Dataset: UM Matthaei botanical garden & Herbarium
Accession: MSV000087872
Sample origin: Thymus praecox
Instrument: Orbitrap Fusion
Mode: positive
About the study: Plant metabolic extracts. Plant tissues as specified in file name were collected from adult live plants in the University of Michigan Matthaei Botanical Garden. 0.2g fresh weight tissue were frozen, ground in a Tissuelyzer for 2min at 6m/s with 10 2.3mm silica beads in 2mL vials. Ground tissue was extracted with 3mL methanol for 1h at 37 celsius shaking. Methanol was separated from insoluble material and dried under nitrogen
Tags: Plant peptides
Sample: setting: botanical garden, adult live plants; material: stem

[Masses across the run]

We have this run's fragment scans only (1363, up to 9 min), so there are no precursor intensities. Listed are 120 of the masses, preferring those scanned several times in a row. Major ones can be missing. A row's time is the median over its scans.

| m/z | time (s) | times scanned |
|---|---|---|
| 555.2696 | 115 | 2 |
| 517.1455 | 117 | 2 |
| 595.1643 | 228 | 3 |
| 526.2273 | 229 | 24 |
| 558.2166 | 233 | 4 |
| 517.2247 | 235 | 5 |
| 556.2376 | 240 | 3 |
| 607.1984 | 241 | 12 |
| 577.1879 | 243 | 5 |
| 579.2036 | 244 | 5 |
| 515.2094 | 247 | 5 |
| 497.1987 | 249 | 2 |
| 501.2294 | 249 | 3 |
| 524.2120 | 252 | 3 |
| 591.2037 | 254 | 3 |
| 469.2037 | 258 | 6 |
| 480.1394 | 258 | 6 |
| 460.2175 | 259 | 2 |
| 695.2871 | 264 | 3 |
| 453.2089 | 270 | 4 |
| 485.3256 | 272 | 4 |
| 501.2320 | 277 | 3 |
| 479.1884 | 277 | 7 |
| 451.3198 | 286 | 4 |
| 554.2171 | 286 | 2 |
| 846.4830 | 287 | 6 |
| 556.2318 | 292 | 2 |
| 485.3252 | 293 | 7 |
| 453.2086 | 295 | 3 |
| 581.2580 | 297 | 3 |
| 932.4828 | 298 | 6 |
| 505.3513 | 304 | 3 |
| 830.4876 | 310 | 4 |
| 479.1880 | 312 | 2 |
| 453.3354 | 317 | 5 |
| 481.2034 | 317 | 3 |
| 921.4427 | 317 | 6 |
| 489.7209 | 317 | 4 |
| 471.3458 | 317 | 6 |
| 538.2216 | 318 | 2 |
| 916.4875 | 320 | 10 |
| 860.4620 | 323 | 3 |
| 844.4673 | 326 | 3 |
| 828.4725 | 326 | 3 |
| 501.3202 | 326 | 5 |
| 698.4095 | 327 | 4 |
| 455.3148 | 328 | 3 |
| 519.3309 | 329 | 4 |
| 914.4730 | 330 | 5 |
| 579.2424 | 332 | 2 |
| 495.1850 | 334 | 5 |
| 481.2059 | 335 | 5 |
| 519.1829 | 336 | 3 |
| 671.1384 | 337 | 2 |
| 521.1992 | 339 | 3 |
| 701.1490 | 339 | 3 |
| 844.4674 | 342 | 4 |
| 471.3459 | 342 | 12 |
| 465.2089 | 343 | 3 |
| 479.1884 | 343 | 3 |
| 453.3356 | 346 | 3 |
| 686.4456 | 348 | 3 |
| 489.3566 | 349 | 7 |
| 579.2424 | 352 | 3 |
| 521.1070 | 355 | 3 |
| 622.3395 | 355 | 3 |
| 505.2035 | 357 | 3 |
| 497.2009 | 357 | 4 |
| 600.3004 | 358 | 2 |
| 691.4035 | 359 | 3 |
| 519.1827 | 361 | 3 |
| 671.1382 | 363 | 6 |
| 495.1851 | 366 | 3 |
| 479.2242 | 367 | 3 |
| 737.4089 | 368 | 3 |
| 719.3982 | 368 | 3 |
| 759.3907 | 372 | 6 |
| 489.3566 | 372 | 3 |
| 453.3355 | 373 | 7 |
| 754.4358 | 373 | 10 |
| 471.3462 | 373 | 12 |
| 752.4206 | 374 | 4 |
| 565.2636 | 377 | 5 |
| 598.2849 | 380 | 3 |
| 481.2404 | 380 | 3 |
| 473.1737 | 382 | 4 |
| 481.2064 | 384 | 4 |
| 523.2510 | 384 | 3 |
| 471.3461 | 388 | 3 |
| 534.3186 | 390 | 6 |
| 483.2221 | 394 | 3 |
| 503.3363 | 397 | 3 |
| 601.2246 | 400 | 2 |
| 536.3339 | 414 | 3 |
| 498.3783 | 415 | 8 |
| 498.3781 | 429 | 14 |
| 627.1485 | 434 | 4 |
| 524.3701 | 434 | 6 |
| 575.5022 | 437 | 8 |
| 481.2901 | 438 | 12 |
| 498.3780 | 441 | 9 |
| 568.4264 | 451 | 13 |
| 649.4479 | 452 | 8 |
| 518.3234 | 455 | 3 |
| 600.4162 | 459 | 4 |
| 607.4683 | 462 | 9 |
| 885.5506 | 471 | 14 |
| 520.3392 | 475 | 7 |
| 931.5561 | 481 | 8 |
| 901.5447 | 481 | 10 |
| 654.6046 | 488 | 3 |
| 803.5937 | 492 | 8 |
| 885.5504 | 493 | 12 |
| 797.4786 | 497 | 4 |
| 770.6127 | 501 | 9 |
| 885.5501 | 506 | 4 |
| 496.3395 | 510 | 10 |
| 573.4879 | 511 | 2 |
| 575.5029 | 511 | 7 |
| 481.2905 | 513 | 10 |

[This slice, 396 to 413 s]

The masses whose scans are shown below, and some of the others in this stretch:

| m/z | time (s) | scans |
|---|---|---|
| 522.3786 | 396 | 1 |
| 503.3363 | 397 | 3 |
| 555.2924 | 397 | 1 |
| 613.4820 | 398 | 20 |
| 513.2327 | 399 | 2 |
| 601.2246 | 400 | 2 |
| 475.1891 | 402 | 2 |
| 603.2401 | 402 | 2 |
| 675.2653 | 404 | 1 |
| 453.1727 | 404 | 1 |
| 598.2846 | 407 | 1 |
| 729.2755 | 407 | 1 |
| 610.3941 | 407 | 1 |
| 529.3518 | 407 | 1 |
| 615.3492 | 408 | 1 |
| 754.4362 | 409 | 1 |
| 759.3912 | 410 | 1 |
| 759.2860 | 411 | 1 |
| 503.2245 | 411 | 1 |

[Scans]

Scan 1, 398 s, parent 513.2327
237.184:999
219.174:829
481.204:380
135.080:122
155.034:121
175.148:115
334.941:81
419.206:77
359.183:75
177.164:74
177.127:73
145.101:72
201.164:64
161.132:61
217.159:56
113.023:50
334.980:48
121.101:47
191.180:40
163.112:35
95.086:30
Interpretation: Tentative composition C25H37O11+. A better scan would help confirm this.
Peaks:
- m/z 481.204 C24H33O10+ loss of CH4O
- m/z 419.206 C23H31O7+ loss of C2H6O4
- m/z 359.183 C21H27O5+
- m/z 237.184 C15H25O2+
- m/z 219.174 C15H23O+
- m/z 217.159 C15H21O+
- m/z 201.164 C15H21+
- m/z 177.164 C13H21+
- m/z 177.127 C12H17O+
- m/z 175.148 C13H19+
- m/z 161.132 C12H17+
- m/z 155.034 C7H7O4+
- m/z 145.101 C11H13+
- m/z 135.080 C9H11O+
- m/z 121.101 C9H13+
- m/z 113.023 C5H5O3+

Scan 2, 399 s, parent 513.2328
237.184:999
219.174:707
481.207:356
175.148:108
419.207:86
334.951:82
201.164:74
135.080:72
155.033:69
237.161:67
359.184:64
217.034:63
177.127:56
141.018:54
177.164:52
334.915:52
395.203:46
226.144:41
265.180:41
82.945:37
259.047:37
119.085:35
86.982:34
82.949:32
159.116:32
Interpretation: Tentative composition C25H37O11+. A better scan would help confirm this.
Peaks:
- m/z 481.207 C24H33O10+ loss of CH4O
- m/z 419.207 C23H31O7+ loss of C2H6O4
- m/z 359.184 C21H27O5+
- m/z 265.180 C16H25O3+
- m/z 237.184 C15H25O2+
- m/z 219.174 C15H23O+
- m/z 217.034 C8H9O7+
- m/z 201.164 C15H21+
- m/z 177.164 C13H21+
- m/z 177.127 C12H17O+
- m/z 175.148 C13H19+
- m/z 155.033 C7H7O4+
- m/z 141.018 C6H5O4+
- m/z 135.080 C9H11O+

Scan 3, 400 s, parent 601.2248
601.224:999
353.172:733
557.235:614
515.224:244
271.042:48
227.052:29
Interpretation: Likely formula C29H38O12 ([M+Na]+, ion C29H38NaO12+). A better scan would help confirm this.
Peaks:
- m/z 601.224 C29H38NaO12+ (precursor)
- m/z 557.235 C28H38NaO10+ loss of CO2
- m/z 515.224 C26H36NaO9+ loss of C3H2O3
- m/z 353.172 C20H26NaO4+
- m/z 271.042 C9H12NaO8+

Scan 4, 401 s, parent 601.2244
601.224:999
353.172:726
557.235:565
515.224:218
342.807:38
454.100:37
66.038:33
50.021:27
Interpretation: Likely formula C29H38O12 ([M+Na]+, ion C29H38NaO12+).
Peaks:
- m/z 601.224 C29H38NaO12+ (precursor)
- m/z 557.235 C28H38NaO10+ loss of CO2
- m/z 515.224 C26H36NaO9+ loss of C3H2O3
- m/z 353.172 C20H26NaO4+

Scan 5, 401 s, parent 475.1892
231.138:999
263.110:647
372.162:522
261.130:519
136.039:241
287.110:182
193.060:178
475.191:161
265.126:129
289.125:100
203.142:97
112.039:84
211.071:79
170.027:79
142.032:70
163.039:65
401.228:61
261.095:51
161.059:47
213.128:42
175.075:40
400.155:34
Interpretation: Tentative composition C24H31N2O6S+.
Peaks:
- m/z 475.191 C24H31N2O6S+ (precursor)
- m/z 372.162 C21H26NO3S+
- m/z 289.125 C17H21O2S+
- m/z 287.110 C17H19O2S+
- m/z 265.126 C15H21O2S+
- m/z 263.110 C15H19O2S+
- m/z 261.130 C16H21OS+
- m/z 261.095 C15H17O2S+
- m/z 231.138 C15H19O2+
- m/z 213.128 C15H17O+
- m/z 211.071 C9H11N2O4+
- m/z 203.142 C14H19O+
- m/z 193.060 C9H9N2O3+
- m/z 175.075 C11H11O2+
- m/z 170.027 C7H8NO2S+
- m/z 163.039 C9H7O3+
- m/z 161.059 C10H9O2+
- m/z 142.032 C6H8NOS+
- m/z 136.039 C7H6NO2+
- m/z 112.039 C5H6NO2+

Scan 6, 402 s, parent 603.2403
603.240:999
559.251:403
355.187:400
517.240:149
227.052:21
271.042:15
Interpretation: Likely formula C29H40O12 ([M+Na]+, ion C29H40NaO12+).
Peaks:
- m/z 603.240 C29H40NaO12+ (precursor)
- m/z 559.251 C28H40NaO10+ loss of CO2
- m/z 517.240 C26H38NaO9+ loss of C3H2O3
- m/z 355.187 C20H28NaO4+
- m/z 227.052 C8H12NaO6+

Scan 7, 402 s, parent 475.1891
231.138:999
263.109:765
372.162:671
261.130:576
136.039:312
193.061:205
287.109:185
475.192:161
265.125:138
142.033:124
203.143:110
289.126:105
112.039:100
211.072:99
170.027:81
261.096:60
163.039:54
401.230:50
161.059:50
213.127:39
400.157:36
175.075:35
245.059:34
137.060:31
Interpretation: Tentative composition C24H31N2O6S+.
Peaks:
- m/z 475.192 C24H31N2O6S+ (precursor)
- m/z 372.162 C21H26NO3S+
- m/z 289.126 C17H21O2S+
- m/z 287.109 C17H19O2S+
- m/z 265.125 C15H21O2S+
- m/z 263.109 C15H19O2S+
- m/z 261.130 C16H21OS+
- m/z 231.138 C15H19O2+
- m/z 211.072 C9H11N2O4+
- m/z 203.143 C14H19O+
- m/z 193.061 C9H9N2O3+
- m/z 170.027 C7H8NO2S+
- m/z 163.039 C9H7O3+
- m/z 161.059 C10H9O2+
- m/z 142.033 C6H8NOS+
- m/z 136.039 C7H6NO2+
- m/z 112.039 C5H6NO2+

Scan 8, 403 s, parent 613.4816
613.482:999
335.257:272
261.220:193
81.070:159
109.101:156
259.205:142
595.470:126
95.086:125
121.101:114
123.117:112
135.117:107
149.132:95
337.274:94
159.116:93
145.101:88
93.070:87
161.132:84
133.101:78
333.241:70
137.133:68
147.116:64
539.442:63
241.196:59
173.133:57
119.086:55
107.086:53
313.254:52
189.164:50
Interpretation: Composition C39H65O5+; not identified further.
Peaks:
- m/z 613.482 C39H65O5+ (precursor)
- m/z 595.470 C39H63O4+ loss of H2O
- m/z 539.442 C36H59O3+ loss of C3H6O2
- m/z 337.274 C21H37O3+
- m/z 335.257 C21H35O3+
- m/z 333.241 C21H33O3+
- m/z 313.254 C22H33O+
- m/z 261.220 C18H29O+
- m/z 259.205 C18H27O+
- m/z 189.164 C14H21+
- m/z 173.133 C13H17+
- m/z 161.132 C12H17+
- m/z 159.116 C12H15+
- m/z 149.132 C11H17+
- m/z 147.116 C11H15+
- m/z 145.101 C11H13+
- m/z 137.133 C10H17+
- m/z 135.117 C10H15+
- m/z 133.101 C10H13+
- m/z 123.117 C9H15+
- m/z 121.101 C9H13+
- m/z 119.086 C9H11+
- m/z 109.101 C8H13+
- m/z 107.086 C8H11+
- m/z 95.086 C7H11+
- m/z 93.070 C7H9+
- m/z 81.070 C6H9+

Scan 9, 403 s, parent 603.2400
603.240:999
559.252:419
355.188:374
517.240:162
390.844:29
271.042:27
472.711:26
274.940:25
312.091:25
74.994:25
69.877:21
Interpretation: Likely formula C29H40O12 ([M+Na]+, ion C29H40NaO12+).
Peaks:
- m/z 603.240 C29H40NaO12+ (precursor)
- m/z 559.252 C28H40NaO10+ loss of CO2
- m/z 517.240 C26H38NaO9+ loss of C3H2O3
- m/z 355.188 C20H28NaO4+
- m/z 271.042 C9H12NaO8+

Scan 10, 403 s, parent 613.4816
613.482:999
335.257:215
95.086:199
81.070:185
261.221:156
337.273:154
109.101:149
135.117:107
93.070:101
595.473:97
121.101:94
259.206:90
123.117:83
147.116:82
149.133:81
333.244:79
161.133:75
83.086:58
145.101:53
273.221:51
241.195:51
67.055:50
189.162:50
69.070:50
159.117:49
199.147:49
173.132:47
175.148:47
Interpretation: Likely formula C39H64O5 ([M+H]+, ion C39H65O5+).
Peaks:
- m/z 613.482 C39H65O5+ (precursor)
- m/z 595.473 C39H63O4+ loss of H2O
- m/z 337.273 C21H37O3+
- m/z 335.257 C21H35O3+
- m/z 273.221 C19H29O+
- m/z 261.221 C18H29O+
- m/z 259.206 C18H27O+
- m/z 241.195 C18H25+
- m/z 199.147 C15H19+
- m/z 175.148 C13H19+
- m/z 173.132 C13H17+
- m/z 161.133 C12H17+
- m/z 159.117 C12H15+
- m/z 149.133 C11H17+
- m/z 147.116 C11H15+
- m/z 145.101 C11H13+
- m/z 135.117 C10H15+
- m/z 123.117 C9H15+
- m/z 121.101 C9H13+
- m/z 109.101 C8H13+
- m/z 95.086 C7H11+
- m/z 93.070 C7H9+
- m/z 83.086 C6H11+
- m/z 81.070 C6H9+
- m/z 69.070 C5H9+
- m/z 67.055 C5H7+

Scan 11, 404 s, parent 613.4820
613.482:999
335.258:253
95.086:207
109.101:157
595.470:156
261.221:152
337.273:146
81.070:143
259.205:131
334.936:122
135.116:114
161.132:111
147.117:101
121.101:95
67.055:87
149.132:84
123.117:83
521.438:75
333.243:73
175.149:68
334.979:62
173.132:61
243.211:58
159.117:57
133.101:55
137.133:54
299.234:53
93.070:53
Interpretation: Composition C39H65O5+; not identified further. Class: Glycerolipids.
Peaks:
- m/z 613.482 C39H65O5+ (precursor)
- m/z 595.470 C39H63O4+ loss of H2O
- m/z 337.273 C21H37O3+
- m/z 335.258 C21H35O3+
- m/z 333.243 C21H33O3+
- m/z 261.221 C18H29O+
- m/z 259.205 C18H27O+
- m/z 243.211 C18H27+
- m/z 175.149 C13H19+
- m/z 173.132 C13H17+
- m/z 161.132 C12H17+
- m/z 159.117 C12H15+
- m/z 149.132 C11H17+
- m/z 147.117 C11H15+
- m/z 137.133 C10H17+
- m/z 135.116 C10H15+
- m/z 133.101 C10H13+
- m/z 123.117 C9H15+
- m/z 121.101 C9H13+
- m/z 109.101 C8H13+
- m/z 95.086 C7H11+
- m/z 93.070 C7H9+
- m/z 81.070 C6H9+
- m/z 67.055 C5H7+

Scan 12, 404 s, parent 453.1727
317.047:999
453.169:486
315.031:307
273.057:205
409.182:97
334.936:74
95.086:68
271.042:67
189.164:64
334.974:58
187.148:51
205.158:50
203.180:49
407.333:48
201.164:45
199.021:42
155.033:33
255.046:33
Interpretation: By mass alone: 95.086 C7H11+. Formula candidates: C20H30NaO10+ 0.13; C26H29O5S+ 0.11. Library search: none.

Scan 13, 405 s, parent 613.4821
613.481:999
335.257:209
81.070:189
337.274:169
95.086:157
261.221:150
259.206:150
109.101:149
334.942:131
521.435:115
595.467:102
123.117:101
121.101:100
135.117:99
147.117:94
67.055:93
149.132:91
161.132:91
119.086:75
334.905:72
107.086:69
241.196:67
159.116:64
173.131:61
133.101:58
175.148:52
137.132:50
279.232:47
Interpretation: Likely formula C39H64O5 ([M+H]+, ion C39H65O5+).
Peaks:
- m/z 613.481 C39H65O5+ (precursor)
- m/z 521.435 C36H57O2+ loss of C3H8O3
- m/z 337.274 C21H37O3+
- m/z 335.257 C21H35O3+
- m/z 279.232 C18H31O2+
- m/z 261.221 C18H29O+
- m/z 259.206 C18H27O+
- m/z 241.196 C18H25+
- m/z 175.148 C13H19+
- m/z 173.131 C13H17+
- m/z 161.132 C12H17+
- m/z 159.116 C12H15+
- m/z 149.132 C11H17+
- m/z 147.117 C11H15+
- m/z 137.132 C10H17+
- m/z 135.117 C10H15+
- m/z 133.101 C10H13+
- m/z 123.117 C9H15+
- m/z 121.101 C9H13+
- m/z 119.086 C9H11+
- m/z 109.101 C8H13+
- m/z 107.086 C8H11+
- m/z 95.086 C7H11+
- m/z 81.070 C6H9+
- m/z 67.055 C5H7+

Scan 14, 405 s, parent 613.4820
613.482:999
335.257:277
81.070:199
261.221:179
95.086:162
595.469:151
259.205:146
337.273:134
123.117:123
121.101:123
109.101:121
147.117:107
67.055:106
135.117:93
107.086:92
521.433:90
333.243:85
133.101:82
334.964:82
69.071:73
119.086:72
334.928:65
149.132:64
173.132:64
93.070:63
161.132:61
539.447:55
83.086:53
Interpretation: Composition C39H65O5+; not identified further.
Peaks:
- m/z 613.482 C39H65O5+ (precursor)
- m/z 595.469 C39H63O4+ loss of H2O
- m/z 539.447 C36H59O3+ loss of C3H6O2
- m/z 521.433 C36H57O2+ loss of C3H8O3
- m/z 337.273 C21H37O3+
- m/z 335.257 C21H35O3+
- m/z 333.243 C21H33O3+
- m/z 261.221 C18H29O+
- m/z 259.205 C18H27O+
- m/z 173.132 C13H17+
- m/z 161.132 C12H17+
- m/z 149.132 C11H17+
- m/z 147.117 C11H15+
- m/z 135.117 C10H15+
- m/z 133.101 C10H13+
- m/z 123.117 C9H15+
- m/z 121.101 C9H13+
- m/z 119.086 C9H11+
- m/z 109.101 C8H13+
- m/z 107.086 C8H11+
- m/z 95.086 C7H11+
- m/z 93.070 C7H9+
- m/z 83.086 C6H11+
- m/z 81.070 C6H9+
- m/z 69.071 C5H9+
- m/z 67.055 C5H7+

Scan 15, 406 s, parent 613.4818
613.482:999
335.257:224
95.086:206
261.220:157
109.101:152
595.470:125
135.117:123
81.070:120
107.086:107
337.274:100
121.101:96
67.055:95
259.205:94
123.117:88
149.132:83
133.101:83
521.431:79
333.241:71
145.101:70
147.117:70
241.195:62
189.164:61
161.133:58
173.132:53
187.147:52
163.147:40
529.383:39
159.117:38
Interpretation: Losses from the precursor: H2O to 595.470. Formula candidates: C39H65O5+ 0.81; C34H65N2O7+ 0.14. Top candidate: [M+H]+ of C39H64O5. Assuming C39H65O5+: assigned ions: 595.470 C39H63O4+, 337.274 C21H37O3+, 335.257 C21H35O3+, 333.241 C21H33O3+, 261.220 C18H29O+, 259.205 C18H27O+, 241.195 C18H25+, 189.164 C14H21+, 187.147 C14H19+, 173.132 C13H17+, 163.147 C12H19+, 161.133 C12H17+, 159.117 C12H15+, 149.132 C11H17+, 147.117 C11H15+, 145.101 C11H13+, 135.117 C10H15+, 133.101 C10H13+, 123.117 C9H15+, 121.101 C9H13+, 109.101 C8H13+, 107.086 C8H11+, 95.086 C7H11+, 81.070 C6H9+, 67.055 C5H7+. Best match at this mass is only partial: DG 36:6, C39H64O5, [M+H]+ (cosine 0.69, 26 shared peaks).

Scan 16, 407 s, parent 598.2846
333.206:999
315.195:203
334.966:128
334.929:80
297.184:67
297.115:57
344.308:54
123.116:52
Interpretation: Comes out with scan 6, and the two masses fit one molecule, C29H40O12, as [M+Na]+ there and [M+NH4]+ here. Going by this scan only: By mass alone: 123.116 C9H15+. Formula candidates: C29H44NO12+ 0.26. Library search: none.

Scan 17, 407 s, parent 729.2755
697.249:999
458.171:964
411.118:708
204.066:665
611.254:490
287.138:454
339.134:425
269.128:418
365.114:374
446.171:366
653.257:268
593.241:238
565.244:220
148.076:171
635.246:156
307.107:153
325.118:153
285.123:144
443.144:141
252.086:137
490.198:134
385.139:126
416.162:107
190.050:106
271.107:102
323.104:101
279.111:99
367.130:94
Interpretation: C38H40N4O11, [M+H]+: Sao-PxB or an isomer (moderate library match). C=CC1=C(C)C(=Cc2[nH]c(C3c4[nH]c(Cc5[nH]c(C=O)c(C)c5CCOC(=O)CC(=O)O)c(C)c4C(=O)C3C(=O)OC)c(CCC(=O)O)c2C)NC1=O.
Peaks:
- m/z 697.249 C37H37N4O10+ loss of CH4O
- m/z 490.198 C27H28N3O6+
- m/z 458.171 C26H24N3O5+
- m/z 446.171 C25H24N3O5+
- m/z 443.144 C22H23N2O8+
- m/z 411.118 C21H19N2O7+
- m/z 385.139 C20H21N2O6+
- m/z 367.130 C20H19N2O5+
- m/z 365.114 C20H17N2O5+
- m/z 339.134 C19H19N2O4+
- m/z 325.118 C18H17N2O4+
- m/z 307.107 C18H15N2O3+
- m/z 287.138 C16H19N2O3+
- m/z 285.123 C16H17N2O3+
- m/z 271.107 C15H15N2O3+
- m/z 269.128 C16H17N2O2+
- m/z 252.086 C12H14NO5+
- m/z 204.066 C11H10NO3+
- m/z 190.050 C10H8NO3+
- m/z 148.076 C9H10NO+

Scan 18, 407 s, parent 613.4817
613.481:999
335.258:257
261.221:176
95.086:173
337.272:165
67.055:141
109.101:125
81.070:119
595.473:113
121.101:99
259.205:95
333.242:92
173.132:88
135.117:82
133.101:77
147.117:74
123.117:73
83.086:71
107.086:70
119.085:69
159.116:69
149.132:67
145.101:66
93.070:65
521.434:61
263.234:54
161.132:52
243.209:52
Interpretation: Composition C39H65O5+; not identified further.
Peaks:
- m/z 613.481 C39H65O5+ (precursor)
- m/z 595.473 C39H63O4+ loss of H2O
- m/z 521.434 C36H57O2+ loss of C3H8O3
- m/z 337.272 C21H37O3+
- m/z 335.258 C21H35O3+
- m/z 333.242 C21H33O3+
- m/z 261.221 C18H29O+
- m/z 259.205 C18H27O+
- m/z 173.132 C13H17+
- m/z 161.132 C12H17+
- m/z 159.116 C12H15+
- m/z 149.132 C11H17+
- m/z 147.117 C11H15+
- m/z 145.101 C11H13+
- m/z 135.117 C10H15+
- m/z 133.101 C10H13+
- m/z 123.117 C9H15+
- m/z 121.101 C9H13+
- m/z 119.085 C9H11+
- m/z 109.101 C8H13+
- m/z 107.086 C8H11+
- m/z 95.086 C7H11+
- m/z 93.070 C7H9+
- m/z 83.086 C6H11+
- m/z 81.070 C6H9+
- m/z 67.055 C5H7+

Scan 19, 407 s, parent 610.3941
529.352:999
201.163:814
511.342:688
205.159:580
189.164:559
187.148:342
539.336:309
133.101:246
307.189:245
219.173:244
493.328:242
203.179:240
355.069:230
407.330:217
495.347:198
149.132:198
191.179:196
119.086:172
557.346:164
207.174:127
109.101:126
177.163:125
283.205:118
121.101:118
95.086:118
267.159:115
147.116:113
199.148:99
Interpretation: Tentative composition C33H56NO9+.
Peaks:
- m/z 557.346 C33H49O7+ loss of 2 H2O + NH3
- m/z 539.336 C33H47O6+
- m/z 529.352 C32H49O6+
- m/z 511.342 C32H47O5+
- m/z 495.347 C32H47O4+
- m/z 493.328 C32H45O4+
- m/z 307.189 C18H27O4+
- m/z 283.205 C20H27O+
- m/z 267.159 C15H23O4+
- m/z 219.173 C15H23O+
- m/z 207.174 C14H23O+
- m/z 205.159 C14H21O+
- m/z 203.179 C15H23+
- m/z 201.163 C15H21+
- m/z 199.148 C15H19+
- m/z 191.179 C14H23+
- m/z 189.164 C14H21+
- m/z 187.148 C14H19+
- m/z 177.163 C13H21+
- m/z 149.132 C11H17+
- m/z 147.116 C11H15+
- m/z 133.101 C10H13+
- m/z 121.101 C9H13+
- m/z 119.086 C9H11+
- m/z 109.101 C8H13+
- m/z 95.086 C7H11+

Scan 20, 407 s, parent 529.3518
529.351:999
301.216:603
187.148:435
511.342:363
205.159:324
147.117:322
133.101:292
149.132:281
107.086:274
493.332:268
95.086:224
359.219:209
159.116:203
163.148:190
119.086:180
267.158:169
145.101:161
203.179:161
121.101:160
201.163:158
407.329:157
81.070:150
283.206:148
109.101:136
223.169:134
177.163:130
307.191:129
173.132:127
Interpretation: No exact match. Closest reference: Asiatic Acid, CC1CCC2(C(=O)O)CCC3(C)C(=CCC4C5(C)CC(O)C(O)C(C)(CO)C5CCC43C)C2C1C ([M+H-H2O]+ 471.3469), shifted by +58.0055 (+C2H2O2). Ion formula C32H49O6+. The link is tentative.
Peaks:
- m/z 529.351 C32H49O6+ (precursor)
- m/z 511.342 C32H47O5+ loss of H2O
- m/z 493.332 C32H45O4+ loss of 2 H2O
- m/z 407.329 C29H43O+
- m/z 205.159 C14H21O+
- m/z 203.179 C15H23+
- m/z 201.163 C15H21+
- m/z 187.148 C14H19+
- m/z 177.163 C13H21+
- m/z 173.132 C13H17+
- m/z 163.148 C12H19+
- m/z 159.116 C12H15+
- m/z 149.132 C11H17+
- m/z 147.117 C11H15+
- m/z 145.101 C11H13+
- m/z 133.101 C10H13+
- m/z 121.101 C9H13+
- m/z 119.086 C9H11+
- m/z 109.101 C8H13+
- m/z 107.086 C8H11+
- m/z 95.086 C7H11+
- m/z 81.070 C6H9+

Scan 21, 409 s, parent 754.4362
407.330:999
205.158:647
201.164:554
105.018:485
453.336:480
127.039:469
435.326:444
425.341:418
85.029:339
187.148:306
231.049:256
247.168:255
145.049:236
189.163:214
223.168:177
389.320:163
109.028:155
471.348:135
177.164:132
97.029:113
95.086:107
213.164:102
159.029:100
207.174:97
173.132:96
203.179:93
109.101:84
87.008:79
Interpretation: Likely formula C39H60O13 ([M+NH4]+, ion C39H64NO13+). Class: Prenol lipids.
Peaks:
- m/z 471.348 C30H47O4+
- m/z 453.336 C30H45O3+
- m/z 435.326 C30H43O2+
- m/z 425.341 C29H45O2+
- m/z 407.330 C29H43O+
- m/z 389.320 C29H41+
- m/z 247.168 C16H23O2+
- m/z 231.049 C9H11O7+
- m/z 223.168 C14H23O2+
- m/z 213.164 C16H21+
- m/z 207.174 C14H23O+
- m/z 205.158 C14H21O+
- m/z 203.179 C15H23+
- m/z 201.164 C15H21+
- m/z 189.163 C14H21+
- m/z 187.148 C14H19+
- m/z 177.164 C13H21+
- m/z 173.132 C13H17+
- m/z 159.029 C6H7O5+
- m/z 145.049 C6H9O4+
- m/z 127.039 C6H7O3+
- m/z 109.101 C8H13+
- m/z 109.028 C6H5O2+
- m/z 105.018 C3H5O4+
- m/z 97.029 C5H5O2+
- m/z 95.086 C7H11+
- m/z 87.008 C3H3O3+
- m/z 85.029 C4H5O2+

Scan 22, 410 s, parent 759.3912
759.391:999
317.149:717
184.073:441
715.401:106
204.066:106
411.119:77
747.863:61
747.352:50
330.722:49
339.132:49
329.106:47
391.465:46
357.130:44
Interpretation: Appears at about the same time as scan 21, and together they fit one molecule, C39H60O13, as [M+NH4]+ there and [M+Na]+ here. Without that clue: Losses from the precursor: CO2 to 715.401. Formula candidates: C36H59N2O15+ 0.09. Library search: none.

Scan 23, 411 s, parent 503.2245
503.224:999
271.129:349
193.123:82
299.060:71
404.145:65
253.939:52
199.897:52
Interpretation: Tentative composition C25H36NaO9+.
Peaks:
- m/z 503.224 C25H36NaO9+ (precursor)
- m/z 404.145 C19H25NaO8+•
- m/z 271.129 C15H20NaO3+
- m/z 193.123 C12H17O2+

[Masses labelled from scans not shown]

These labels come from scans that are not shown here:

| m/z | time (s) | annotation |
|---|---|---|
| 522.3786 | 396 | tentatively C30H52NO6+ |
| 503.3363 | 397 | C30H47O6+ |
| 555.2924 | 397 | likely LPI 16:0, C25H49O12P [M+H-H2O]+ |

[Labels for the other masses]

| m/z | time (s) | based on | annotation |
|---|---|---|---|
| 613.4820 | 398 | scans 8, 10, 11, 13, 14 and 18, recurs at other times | probably C39H64O5 [M+H]+ (perhaps background, or a peak's tail) |
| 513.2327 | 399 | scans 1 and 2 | tentatively C25H37O11+ |
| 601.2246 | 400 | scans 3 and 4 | probably C29H38O12 [M+Na]+ |
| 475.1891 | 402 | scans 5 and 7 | tentatively C24H31N2O6S+ |
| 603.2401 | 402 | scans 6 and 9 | probably C29H40O12 [M+Na]+ |
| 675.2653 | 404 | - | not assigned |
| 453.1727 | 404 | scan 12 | not assigned |
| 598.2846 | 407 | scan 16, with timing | probably [M+NH4]+ of the molecule that gives 603.2401 (C29H40O12) |
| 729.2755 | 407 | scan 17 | tentatively Sao-PxB or an isomer, C38H40N4O11 [M+H]+ |
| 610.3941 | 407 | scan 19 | tentatively C33H56NO9+ |
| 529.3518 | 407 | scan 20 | C32H49O6+ |
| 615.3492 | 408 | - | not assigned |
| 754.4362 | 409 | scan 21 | probably C39H60O13 [M+NH4]+ |
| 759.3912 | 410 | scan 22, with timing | probably [M+Na]+ of the molecule that gives 754.4362 (C39H60O13) |
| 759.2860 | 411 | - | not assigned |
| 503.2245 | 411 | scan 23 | tentatively C25H36NaO9+ |

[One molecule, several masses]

- At 402 s, 2 masses probably come from one molecule, C29H40O12: 603.2401 [M+Na]+ and 598.2846 [M+NH4]+.
- At 409 s, 2 masses probably come from one molecule, C39H60O13: 754.4362 [M+NH4]+ and 759.3912 [M+Na]+.